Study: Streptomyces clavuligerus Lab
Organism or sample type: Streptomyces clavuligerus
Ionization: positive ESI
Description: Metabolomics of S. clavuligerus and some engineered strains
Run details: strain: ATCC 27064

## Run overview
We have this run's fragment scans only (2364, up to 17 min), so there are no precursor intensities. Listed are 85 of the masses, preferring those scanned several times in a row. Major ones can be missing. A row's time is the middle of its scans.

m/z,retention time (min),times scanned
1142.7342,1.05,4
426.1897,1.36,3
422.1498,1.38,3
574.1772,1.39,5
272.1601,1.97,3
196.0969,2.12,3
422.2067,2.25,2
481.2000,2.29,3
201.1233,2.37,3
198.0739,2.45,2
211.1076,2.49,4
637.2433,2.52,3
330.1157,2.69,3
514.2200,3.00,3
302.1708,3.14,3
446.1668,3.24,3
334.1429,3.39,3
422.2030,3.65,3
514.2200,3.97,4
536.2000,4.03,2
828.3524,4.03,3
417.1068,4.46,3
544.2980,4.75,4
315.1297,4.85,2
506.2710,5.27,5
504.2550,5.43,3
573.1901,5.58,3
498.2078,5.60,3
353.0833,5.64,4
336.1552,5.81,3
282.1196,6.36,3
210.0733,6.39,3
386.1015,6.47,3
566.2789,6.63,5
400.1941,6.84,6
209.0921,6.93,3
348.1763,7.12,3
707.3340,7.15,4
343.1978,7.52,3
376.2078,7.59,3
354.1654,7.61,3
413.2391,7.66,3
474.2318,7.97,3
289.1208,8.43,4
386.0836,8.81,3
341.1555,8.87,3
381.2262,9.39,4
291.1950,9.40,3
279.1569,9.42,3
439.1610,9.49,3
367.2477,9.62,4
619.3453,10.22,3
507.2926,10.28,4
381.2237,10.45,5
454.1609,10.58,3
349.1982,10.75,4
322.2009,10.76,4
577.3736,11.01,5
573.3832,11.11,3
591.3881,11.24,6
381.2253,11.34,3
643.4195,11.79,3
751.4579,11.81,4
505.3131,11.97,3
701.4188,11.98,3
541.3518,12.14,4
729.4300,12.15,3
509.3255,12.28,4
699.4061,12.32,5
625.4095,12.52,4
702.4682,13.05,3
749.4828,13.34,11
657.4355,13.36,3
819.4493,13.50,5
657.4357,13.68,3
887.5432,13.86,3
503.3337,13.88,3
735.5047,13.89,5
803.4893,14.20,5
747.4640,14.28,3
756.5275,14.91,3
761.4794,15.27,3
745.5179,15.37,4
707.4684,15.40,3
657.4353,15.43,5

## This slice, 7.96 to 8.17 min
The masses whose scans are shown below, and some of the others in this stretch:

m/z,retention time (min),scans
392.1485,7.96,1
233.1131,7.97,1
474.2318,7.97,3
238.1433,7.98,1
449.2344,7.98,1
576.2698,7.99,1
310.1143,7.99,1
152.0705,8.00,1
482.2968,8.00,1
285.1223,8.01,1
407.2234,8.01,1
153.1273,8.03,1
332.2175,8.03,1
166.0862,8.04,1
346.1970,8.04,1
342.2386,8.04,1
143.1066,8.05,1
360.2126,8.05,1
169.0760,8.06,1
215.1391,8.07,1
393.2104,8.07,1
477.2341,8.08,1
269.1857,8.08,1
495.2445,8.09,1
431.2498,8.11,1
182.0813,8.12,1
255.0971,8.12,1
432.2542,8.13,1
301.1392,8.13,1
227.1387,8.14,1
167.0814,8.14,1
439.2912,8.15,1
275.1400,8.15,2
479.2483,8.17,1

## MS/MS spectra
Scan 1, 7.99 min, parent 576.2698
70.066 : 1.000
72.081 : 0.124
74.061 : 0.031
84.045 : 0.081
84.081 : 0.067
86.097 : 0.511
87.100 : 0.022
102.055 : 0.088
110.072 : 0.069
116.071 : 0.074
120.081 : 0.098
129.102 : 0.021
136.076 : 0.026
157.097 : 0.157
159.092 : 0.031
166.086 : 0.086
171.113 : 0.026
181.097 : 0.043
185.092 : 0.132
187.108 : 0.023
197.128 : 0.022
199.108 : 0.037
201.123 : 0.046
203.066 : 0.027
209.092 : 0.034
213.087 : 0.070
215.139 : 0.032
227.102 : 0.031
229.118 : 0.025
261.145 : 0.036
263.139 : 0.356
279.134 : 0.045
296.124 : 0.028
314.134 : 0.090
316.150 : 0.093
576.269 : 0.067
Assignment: Fragments with one fitting formula: 166.086 C9H12NO2+, 157.097 C7H13N2O2+, 120.081 C8H10N+, 116.071 C5H10NO2+, 110.072 C5H8N3+, 102.055 C4H8NO2+, 86.097 C5H12N+, 84.081 C5H10N+, 84.045 C4H6NO+. Often a marker: 86.097 (leucine or isoleucine immonium); isomers are possible.

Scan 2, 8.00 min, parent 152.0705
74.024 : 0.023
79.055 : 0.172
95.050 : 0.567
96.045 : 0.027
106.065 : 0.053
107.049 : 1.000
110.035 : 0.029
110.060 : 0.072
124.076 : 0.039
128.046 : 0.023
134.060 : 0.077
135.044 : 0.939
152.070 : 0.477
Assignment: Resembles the [M+H-H2O]+ spectrum of 3,4-dihydroxyphenylglycol (OCC(O)c1ccc(O)c(O)c1, m/z 153.0546); the precursor differs by +HN -O. Ion formula C8H10NO2+. Most simply O replaced by NH (such as acid to amide), position undetermined. The formula is firmer than the structure.
Assigned peaks: m/z 152.070 C8H10NO2+ (precursor); m/z 135.044 C8H7O2+; m/z 134.060 C8H8NO+; m/z 124.076 C7H10NO+; m/z 110.060 C6H8NO+; m/z 107.049 C7H7O+; m/z 106.065 C7H8N+; m/z 95.050 C6H7O+; m/z 79.055 C6H7+

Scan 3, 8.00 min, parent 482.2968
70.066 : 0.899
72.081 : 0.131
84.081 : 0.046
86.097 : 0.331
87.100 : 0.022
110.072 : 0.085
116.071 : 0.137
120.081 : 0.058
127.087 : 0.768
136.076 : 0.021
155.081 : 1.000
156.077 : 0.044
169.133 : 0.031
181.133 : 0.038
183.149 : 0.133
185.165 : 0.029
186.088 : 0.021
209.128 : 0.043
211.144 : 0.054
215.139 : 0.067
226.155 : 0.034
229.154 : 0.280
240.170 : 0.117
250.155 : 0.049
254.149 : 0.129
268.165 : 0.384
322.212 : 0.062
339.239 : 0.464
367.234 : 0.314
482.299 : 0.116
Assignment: Ion C23H40N5O6+, likely [M+H]+ of C23H39N5O6; structure open. Estimated probability 0.99.
Assigned peaks: m/z 482.299 C23H40N5O6+ (precursor); m/z 367.234 C18H31N4O4+; m/z 339.239 C17H31N4O3+; m/z 322.212 C17H28N3O3+; m/z 268.165 C13H22N3O3+; m/z 254.149 C12H20N3O3+; m/z 250.155 C13H20N3O2+; m/z 240.170 C12H22N3O2+; m/z 229.154 C11H21N2O3+; m/z 215.139 C10H19N2O3+; m/z 211.144 C11H19N2O2+; m/z 209.128 C11H17N2O2+; m/z 183.149 C10H19N2O+; m/z 156.077 C6H10N3O2+; m/z 155.081 C7H11N2O2+; m/z 127.087 C6H11N2O+; m/z 120.081 C8H10N+; m/z 116.071 C5H10NO2+; m/z 110.072 C5H8N3+; m/z 86.097 C5H12N+; m/z 84.081 C5H10N+; m/z 72.081 C4H10N+; m/z 70.066 C4H8N+

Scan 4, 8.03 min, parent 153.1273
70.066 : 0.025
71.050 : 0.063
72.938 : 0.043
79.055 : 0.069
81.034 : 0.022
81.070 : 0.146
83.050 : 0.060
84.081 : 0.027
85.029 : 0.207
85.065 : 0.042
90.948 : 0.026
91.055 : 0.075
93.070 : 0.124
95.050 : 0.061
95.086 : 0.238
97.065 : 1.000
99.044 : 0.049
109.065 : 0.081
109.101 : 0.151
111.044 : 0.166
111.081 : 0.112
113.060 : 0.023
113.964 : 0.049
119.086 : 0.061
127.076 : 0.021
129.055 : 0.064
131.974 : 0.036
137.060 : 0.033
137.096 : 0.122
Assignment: Composition C10H17O+; not identified further. Estimated probability 1.00.
Assigned peaks: m/z 137.096 C9H13O+; m/z 119.086 C9H11+; m/z 111.081 C7H11O+; m/z 109.101 C8H13+; m/z 109.065 C7H9O+; m/z 97.065 C6H9O+; m/z 95.086 C7H11+; m/z 95.050 C6H7O+; m/z 93.070 C7H9+; m/z 91.055 C7H7+; m/z 85.065 C5H9O+; m/z 83.050 C5H7O+; m/z 81.070 C6H9+; m/z 79.055 C6H7+; m/z 71.050 C4H7O+

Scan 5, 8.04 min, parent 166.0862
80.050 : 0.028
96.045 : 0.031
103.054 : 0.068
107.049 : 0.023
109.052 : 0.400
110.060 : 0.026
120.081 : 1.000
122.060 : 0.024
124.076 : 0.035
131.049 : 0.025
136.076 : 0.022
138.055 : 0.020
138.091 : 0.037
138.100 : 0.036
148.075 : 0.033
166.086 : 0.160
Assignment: Composition C9H12NO2+; not identified further. Estimated probability 1.00.
Assigned peaks: m/z 166.086 C9H12NO2+ (precursor); m/z 120.081 C8H10N+; m/z 109.052 C6H7NO+•; m/z 103.054 C8H7+

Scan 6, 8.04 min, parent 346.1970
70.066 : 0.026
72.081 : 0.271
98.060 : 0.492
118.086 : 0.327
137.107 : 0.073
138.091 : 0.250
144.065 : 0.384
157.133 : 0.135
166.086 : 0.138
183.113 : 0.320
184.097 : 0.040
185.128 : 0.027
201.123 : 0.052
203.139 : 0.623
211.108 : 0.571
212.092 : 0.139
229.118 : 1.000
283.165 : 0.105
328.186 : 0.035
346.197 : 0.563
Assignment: Ion C15H28N3O6+, likely [M+H]+ of C15H27N3O6; structure open. Estimated probability 1.00. Likely class: Carboxylic acids and derivatives.
Assigned peaks: m/z 346.197 C15H28N3O6+ (precursor); m/z 283.165 C14H23N2O4+; m/z 229.118 C10H17N2O4+; m/z 212.092 C10H14NO4+; m/z 211.108 C10H15N2O3+; m/z 203.139 C9H19N2O3+; m/z 201.123 C9H17N2O3+; m/z 184.097 C9H14NO3+; m/z 183.113 C9H15N2O2+; m/z 166.086 C9H12NO2+; m/z 157.133 C8H17N2O+; m/z 144.065 C6H10NO3+; m/z 138.091 C8H12NO+; m/z 137.107 C8H13N2+; m/z 118.086 C5H12NO2+; m/z 98.060 C5H8NO+; m/z 72.081 C4H10N+

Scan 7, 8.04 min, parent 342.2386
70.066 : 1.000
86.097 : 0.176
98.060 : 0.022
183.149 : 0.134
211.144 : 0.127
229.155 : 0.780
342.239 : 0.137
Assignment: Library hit: diprotin A; C17H31N3O4; [M+H]+; CCC(C)C(N)C(=O)N1CCCC1C(=O)NC(C(=O)O)C(C)CC. No standard was run, so an isomer is possible.
Assigned peaks: m/z 342.239 C17H32N3O4+ (precursor); m/z 229.155 C11H21N2O3+; m/z 211.144 C11H19N2O2+; m/z 183.149 C10H19N2O+; m/z 98.060 C5H8NO+; m/z 86.097 C5H12N+; m/z 70.066 C4H8N+

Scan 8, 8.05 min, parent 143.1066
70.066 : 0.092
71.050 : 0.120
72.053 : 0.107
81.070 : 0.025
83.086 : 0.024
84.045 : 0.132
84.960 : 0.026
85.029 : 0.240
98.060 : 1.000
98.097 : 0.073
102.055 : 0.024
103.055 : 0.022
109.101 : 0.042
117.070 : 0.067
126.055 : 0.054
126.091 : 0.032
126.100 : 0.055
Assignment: Ion C8H15O2+, likely [M+H]+ of C8H14O2; structure open. Some main peaks are unassigned, so the spectrum may be mixed.

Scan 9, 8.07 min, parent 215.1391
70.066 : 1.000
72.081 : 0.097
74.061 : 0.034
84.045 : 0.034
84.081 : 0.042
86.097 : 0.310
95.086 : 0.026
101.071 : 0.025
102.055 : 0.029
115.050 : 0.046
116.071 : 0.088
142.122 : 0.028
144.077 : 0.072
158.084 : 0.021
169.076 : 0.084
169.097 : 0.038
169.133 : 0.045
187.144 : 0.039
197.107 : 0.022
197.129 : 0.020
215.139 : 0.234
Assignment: Composition C10H19N2O3+; not identified further. Estimated probability 1.00. Likely class: Carboxylic acids and derivatives.
Assigned peaks: m/z 215.139 C10H19N2O3+ (precursor); m/z 169.133 C9H17N2O+; m/z 116.071 C5H10NO2+; m/z 115.050 C4H7N2O2+; m/z 86.097 C5H12N+; m/z 84.081 C5H10N+; m/z 72.081 C4H10N+; m/z 70.066 C4H8N+

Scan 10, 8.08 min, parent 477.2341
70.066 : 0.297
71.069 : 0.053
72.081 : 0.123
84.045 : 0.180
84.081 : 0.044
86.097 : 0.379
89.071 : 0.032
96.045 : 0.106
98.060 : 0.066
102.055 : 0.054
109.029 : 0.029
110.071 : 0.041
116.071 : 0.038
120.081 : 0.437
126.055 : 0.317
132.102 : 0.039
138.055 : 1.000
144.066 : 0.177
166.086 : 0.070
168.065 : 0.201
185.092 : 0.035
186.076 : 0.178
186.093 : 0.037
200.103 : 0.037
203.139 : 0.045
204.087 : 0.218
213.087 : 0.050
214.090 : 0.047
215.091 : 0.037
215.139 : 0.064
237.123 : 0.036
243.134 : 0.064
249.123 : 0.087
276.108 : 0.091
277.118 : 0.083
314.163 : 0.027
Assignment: Ion formula probably C23H33N4O7+. This ion alone may not settle the call. Estimated probability 0.80.
Assigned peaks: m/z 277.118 C14H17N2O4+; m/z 276.108 C11H18NO7+; m/z 249.123 C13H17N2O3+; m/z 243.134 C11H19N2O4+; m/z 215.139 C10H19N2O3+; m/z 213.087 C9H13N2O4+; m/z 204.087 C8H14NO5+; m/z 203.139 C9H19N2O3+; m/z 186.076 C8H12NO4+; m/z 168.065 C8H10NO3+; m/z 166.086 C9H12NO2+; m/z 144.066 C6H10NO3+; m/z 138.055 C7H8NO2+; m/z 126.055 C6H8NO2+; m/z 120.081 C8H10N+; m/z 110.071 C5H8N3+; m/z 102.055 C4H8NO2+; m/z 98.060 C5H8NO+; m/z 96.045 C5H6NO+; m/z 86.097 C5H12N+; m/z 84.081 C5H10N+; m/z 84.045 C4H6NO+; m/z 72.081 C4H10N+; m/z 70.066 C4H8N+

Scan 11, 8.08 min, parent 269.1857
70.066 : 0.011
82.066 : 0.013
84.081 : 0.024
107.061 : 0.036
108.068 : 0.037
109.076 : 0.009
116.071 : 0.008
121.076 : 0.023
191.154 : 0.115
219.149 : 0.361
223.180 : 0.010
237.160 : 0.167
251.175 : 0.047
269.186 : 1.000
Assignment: Ion C14H25N2O3+, likely [M+H]+ of C14H24N2O3; structure open. Estimated probability 0.75.
Assigned peaks: m/z 269.186 C14H25N2O3+ (precursor); m/z 251.175 C14H23N2O2+; m/z 237.160 C13H21N2O2+; m/z 219.149 C13H19N2O+; m/z 191.154 C12H19N2+; m/z 121.076 C7H9N2+; m/z 108.068 C6H8N2+•; m/z 107.061 C6H7N2+; m/z 84.081 C5H10N+

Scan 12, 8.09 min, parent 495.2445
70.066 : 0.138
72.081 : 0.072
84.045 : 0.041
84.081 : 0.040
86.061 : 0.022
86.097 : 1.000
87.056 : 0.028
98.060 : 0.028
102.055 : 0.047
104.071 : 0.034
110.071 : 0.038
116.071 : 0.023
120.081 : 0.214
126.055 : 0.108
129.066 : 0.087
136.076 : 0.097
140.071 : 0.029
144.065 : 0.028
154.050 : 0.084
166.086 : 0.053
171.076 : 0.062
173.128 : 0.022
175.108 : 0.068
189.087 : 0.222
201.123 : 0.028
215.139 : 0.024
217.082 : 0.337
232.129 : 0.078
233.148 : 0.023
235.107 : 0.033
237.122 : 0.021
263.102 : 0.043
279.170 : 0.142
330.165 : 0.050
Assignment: Ion C23H35N4O8+, likely [M+H]+ of C23H34N4O8; structure open. Estimated probability 0.98.
Assigned peaks: m/z 279.170 C15H23N2O3+; m/z 263.102 C13H15N2O4+; m/z 232.129 C9H18N3O4+; m/z 217.082 C8H13N2O5+; m/z 189.087 C7H13N2O4+; m/z 175.108 C7H15N2O3+; m/z 171.076 C7H11N2O3+; m/z 166.086 C9H12NO2+; m/z 154.050 C7H8NO3+; m/z 136.076 C8H10NO+; m/z 129.066 C5H9N2O2+; m/z 126.055 C6H8NO2+; m/z 120.081 C8H10N+; m/z 102.055 C4H8NO2+; m/z 86.097 C5H12N+; m/z 84.045 C4H6NO+; m/z 72.081 C4H10N+; m/z 70.066 C4H8N+

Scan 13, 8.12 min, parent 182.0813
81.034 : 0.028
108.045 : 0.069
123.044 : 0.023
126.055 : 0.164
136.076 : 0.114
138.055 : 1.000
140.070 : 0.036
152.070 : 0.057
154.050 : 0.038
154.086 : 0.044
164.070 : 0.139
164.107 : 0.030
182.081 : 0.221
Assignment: Ion C9H12NO3+, likely [M+H]+ of C9H11NO3; structure open. Estimated probability 0.80.
Assigned peaks: m/z 182.081 C9H12NO3+ (precursor); m/z 164.070 C9H10NO2+; m/z 154.086 C8H12NO2+; m/z 152.070 C8H10NO2+; m/z 138.055 C7H8NO2+; m/z 136.076 C8H10NO+; m/z 126.055 C6H8NO2+; m/z 108.045 C6H6NO+

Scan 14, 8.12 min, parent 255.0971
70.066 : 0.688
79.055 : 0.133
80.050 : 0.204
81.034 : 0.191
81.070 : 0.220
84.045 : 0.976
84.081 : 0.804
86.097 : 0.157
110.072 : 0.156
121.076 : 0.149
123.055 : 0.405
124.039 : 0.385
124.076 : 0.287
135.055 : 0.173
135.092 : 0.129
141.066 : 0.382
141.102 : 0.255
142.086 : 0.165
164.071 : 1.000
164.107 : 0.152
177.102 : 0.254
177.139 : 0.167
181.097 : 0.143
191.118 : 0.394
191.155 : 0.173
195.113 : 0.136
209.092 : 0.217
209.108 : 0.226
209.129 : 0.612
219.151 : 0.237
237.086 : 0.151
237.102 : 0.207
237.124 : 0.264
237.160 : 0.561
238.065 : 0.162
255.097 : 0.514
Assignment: Ion formula probably C11H15N2O5+. Estimated probability 0.86. Likely class: Carboxylic acids and derivatives.
Assigned peaks: m/z 255.097 C11H15N2O5+ (precursor); m/z 209.092 C10H13N2O3+; m/z 181.097 C9H13N2O2+; m/z 177.102 C10H13N2O+; m/z 164.107 C10H14NO+; m/z 164.071 C9H10NO2+; m/z 142.086 C7H12NO2+; m/z 141.102 C7H13N2O+; m/z 141.066 C6H9N2O2+; m/z 135.092 C8H11N2+; m/z 135.055 C7H7N2O+; m/z 124.076 C7H10NO+; m/z 124.039 C6H6NO2+; m/z 123.055 C6H7N2O+; m/z 121.076 C7H9N2+; m/z 86.097 C5H12N+; m/z 84.081 C5H10N+; m/z 84.045 C4H6NO+; m/z 81.070 C6H9+; m/z 81.034 C5H5O+; m/z 80.050 C5H6N+; m/z 79.055 C6H7+; m/z 70.066 C4H8N+

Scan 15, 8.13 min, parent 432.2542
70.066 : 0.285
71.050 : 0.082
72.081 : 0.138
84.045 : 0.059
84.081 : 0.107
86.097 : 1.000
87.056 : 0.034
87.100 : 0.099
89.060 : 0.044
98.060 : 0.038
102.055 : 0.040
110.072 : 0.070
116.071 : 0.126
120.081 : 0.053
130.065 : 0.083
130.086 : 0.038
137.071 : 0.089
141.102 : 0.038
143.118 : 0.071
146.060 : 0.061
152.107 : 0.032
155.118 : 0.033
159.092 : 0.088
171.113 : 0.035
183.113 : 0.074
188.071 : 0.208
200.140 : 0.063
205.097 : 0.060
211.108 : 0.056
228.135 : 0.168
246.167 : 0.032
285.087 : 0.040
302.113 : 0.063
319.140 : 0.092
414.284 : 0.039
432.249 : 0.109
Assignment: Fragments with one fitting formula: 159.092 C10H11N2+, 143.118 C7H15N2O+, 137.071 C7H9N2O+, 130.065 C9H8N+, 120.081 C8H10N+, 116.071 C5H10NO2+, 110.072 C5H8N3+, 86.097 C5H12N+, 84.081 C5H10N+. Often a marker: 86.097 (leucine or isoleucine immonium); isomers are possible.

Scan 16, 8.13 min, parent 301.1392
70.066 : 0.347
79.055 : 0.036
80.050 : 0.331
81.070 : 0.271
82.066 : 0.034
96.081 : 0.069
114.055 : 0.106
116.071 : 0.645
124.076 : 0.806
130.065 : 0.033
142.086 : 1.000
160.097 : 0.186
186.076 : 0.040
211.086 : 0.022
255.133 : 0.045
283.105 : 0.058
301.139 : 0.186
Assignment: Ion C13H21N2O6+, likely [M+H]+ of C13H20N2O6; structure open. Estimated probability 0.91.
Assigned peaks: m/z 301.139 C13H21N2O6+ (precursor); m/z 160.097 C7H14NO3+; m/z 142.086 C7H12NO2+; m/z 124.076 C7H10NO+; m/z 116.071 C5H10NO2+; m/z 114.055 C5H8NO2+; m/z 96.081 C6H10N+; m/z 81.070 C6H9+; m/z 80.050 C5H6N+; m/z 70.066 C4H8N+

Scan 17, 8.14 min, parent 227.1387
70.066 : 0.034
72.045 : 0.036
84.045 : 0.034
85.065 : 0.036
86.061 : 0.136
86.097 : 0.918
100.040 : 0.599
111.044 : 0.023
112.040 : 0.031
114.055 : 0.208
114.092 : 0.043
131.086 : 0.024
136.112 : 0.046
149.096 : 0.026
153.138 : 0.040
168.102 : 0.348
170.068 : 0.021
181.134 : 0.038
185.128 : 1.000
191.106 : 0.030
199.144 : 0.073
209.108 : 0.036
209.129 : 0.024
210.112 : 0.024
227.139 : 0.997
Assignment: Ion C11H19N2O3+, likely [M+H]+ of C11H18N2O3; structure open. Estimated probability 0.74.
Assigned peaks: m/z 227.139 C11H19N2O3+ (precursor); m/z 199.144 C10H19N2O2+; m/z 185.128 C9H17N2O2+; m/z 168.102 C9H14NO2+; m/z 136.112 C9H14N+; m/z 114.092 C6H12NO+; m/z 114.055 C5H8NO2+; m/z 100.040 C4H6NO2+; m/z 86.097 C5H12N+; m/z 86.061 C4H8NO+

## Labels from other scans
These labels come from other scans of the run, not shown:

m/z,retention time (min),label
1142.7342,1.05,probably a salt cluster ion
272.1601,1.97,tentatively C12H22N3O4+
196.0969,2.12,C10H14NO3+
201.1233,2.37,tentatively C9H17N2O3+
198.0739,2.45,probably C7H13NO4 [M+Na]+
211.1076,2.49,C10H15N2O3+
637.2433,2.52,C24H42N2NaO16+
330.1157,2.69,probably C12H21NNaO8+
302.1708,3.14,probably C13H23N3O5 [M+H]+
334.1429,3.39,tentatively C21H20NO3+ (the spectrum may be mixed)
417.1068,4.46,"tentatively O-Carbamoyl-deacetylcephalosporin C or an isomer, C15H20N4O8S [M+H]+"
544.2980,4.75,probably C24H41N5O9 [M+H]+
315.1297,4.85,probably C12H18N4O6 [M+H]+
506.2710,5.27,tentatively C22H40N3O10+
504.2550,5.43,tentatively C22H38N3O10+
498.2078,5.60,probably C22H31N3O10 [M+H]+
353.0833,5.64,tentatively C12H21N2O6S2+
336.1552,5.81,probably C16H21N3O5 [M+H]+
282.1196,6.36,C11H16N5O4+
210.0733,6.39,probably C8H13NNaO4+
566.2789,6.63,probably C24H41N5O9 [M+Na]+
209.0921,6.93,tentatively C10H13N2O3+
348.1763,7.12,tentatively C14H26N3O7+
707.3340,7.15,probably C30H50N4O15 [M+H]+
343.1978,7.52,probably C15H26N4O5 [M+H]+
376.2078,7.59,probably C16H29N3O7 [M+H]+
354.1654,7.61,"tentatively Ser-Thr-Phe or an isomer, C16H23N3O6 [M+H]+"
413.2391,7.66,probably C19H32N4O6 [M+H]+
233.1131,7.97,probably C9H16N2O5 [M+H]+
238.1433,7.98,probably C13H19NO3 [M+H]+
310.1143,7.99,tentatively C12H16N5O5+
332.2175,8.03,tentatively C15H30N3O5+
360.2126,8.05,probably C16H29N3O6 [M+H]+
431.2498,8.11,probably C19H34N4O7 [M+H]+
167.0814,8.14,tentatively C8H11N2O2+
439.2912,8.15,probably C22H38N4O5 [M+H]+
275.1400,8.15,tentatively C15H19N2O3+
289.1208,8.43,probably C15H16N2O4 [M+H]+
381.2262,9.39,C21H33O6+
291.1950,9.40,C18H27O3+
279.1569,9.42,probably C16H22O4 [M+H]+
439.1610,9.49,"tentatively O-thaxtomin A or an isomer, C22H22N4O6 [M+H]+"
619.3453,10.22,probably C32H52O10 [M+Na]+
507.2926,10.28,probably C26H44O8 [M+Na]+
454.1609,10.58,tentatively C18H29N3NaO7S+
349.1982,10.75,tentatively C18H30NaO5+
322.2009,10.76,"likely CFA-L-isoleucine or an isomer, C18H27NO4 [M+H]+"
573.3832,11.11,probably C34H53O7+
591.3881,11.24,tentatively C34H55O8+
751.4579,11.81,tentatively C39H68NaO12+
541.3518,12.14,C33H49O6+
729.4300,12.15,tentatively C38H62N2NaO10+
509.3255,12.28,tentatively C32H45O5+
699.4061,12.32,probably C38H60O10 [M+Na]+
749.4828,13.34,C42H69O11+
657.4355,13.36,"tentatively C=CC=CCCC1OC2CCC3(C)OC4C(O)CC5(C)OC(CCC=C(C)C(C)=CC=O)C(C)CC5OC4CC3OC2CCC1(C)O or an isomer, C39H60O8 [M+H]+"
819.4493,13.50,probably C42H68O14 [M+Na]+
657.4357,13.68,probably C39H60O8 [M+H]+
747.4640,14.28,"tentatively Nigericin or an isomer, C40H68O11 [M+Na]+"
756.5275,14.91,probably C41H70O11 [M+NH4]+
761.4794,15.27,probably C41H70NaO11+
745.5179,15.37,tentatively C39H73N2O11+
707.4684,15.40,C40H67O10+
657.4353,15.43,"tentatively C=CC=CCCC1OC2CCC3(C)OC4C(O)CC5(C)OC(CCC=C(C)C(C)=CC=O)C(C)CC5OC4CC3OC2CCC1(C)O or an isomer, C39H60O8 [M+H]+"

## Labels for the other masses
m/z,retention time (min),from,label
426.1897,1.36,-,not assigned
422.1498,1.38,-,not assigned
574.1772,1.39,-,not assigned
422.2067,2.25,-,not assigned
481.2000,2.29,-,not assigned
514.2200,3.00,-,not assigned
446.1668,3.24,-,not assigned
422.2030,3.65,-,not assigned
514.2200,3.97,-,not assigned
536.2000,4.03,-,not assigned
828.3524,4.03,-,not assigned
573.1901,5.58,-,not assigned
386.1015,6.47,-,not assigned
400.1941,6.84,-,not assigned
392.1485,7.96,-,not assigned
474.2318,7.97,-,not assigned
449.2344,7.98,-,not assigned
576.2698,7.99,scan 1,not assigned
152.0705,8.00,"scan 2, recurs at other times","C8H10NO2+ (perhaps background, or a peak's tail)"
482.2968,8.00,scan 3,probably C23H39N5O6 [M+H]+
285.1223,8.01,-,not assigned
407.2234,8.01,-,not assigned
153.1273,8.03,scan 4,C10H17O+
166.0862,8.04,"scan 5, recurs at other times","C9H12NO2+ (perhaps background, or a peak's tail)"
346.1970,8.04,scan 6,probably C15H27N3O6 [M+H]+
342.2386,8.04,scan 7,"putatively diprotin A or an isomer, C17H31N3O4 [M+H]+"
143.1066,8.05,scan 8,probably C8H14O2 [M+H]+ (the spectrum may be mixed)
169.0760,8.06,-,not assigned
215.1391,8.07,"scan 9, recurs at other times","C10H19N2O3+ (perhaps background, or a peak's tail)"
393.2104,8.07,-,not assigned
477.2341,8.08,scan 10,tentatively C23H33N4O7+
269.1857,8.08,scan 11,probably C14H24N2O3 [M+H]+
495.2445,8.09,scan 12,probably C23H34N4O8 [M+H]+
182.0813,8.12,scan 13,probably C9H11NO3 [M+H]+
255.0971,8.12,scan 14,tentatively C11H15N2O5+
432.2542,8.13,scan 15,not assigned
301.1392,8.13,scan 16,probably C13H20N2O6 [M+H]+
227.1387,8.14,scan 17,probably C11H18N2O3 [M+H]+
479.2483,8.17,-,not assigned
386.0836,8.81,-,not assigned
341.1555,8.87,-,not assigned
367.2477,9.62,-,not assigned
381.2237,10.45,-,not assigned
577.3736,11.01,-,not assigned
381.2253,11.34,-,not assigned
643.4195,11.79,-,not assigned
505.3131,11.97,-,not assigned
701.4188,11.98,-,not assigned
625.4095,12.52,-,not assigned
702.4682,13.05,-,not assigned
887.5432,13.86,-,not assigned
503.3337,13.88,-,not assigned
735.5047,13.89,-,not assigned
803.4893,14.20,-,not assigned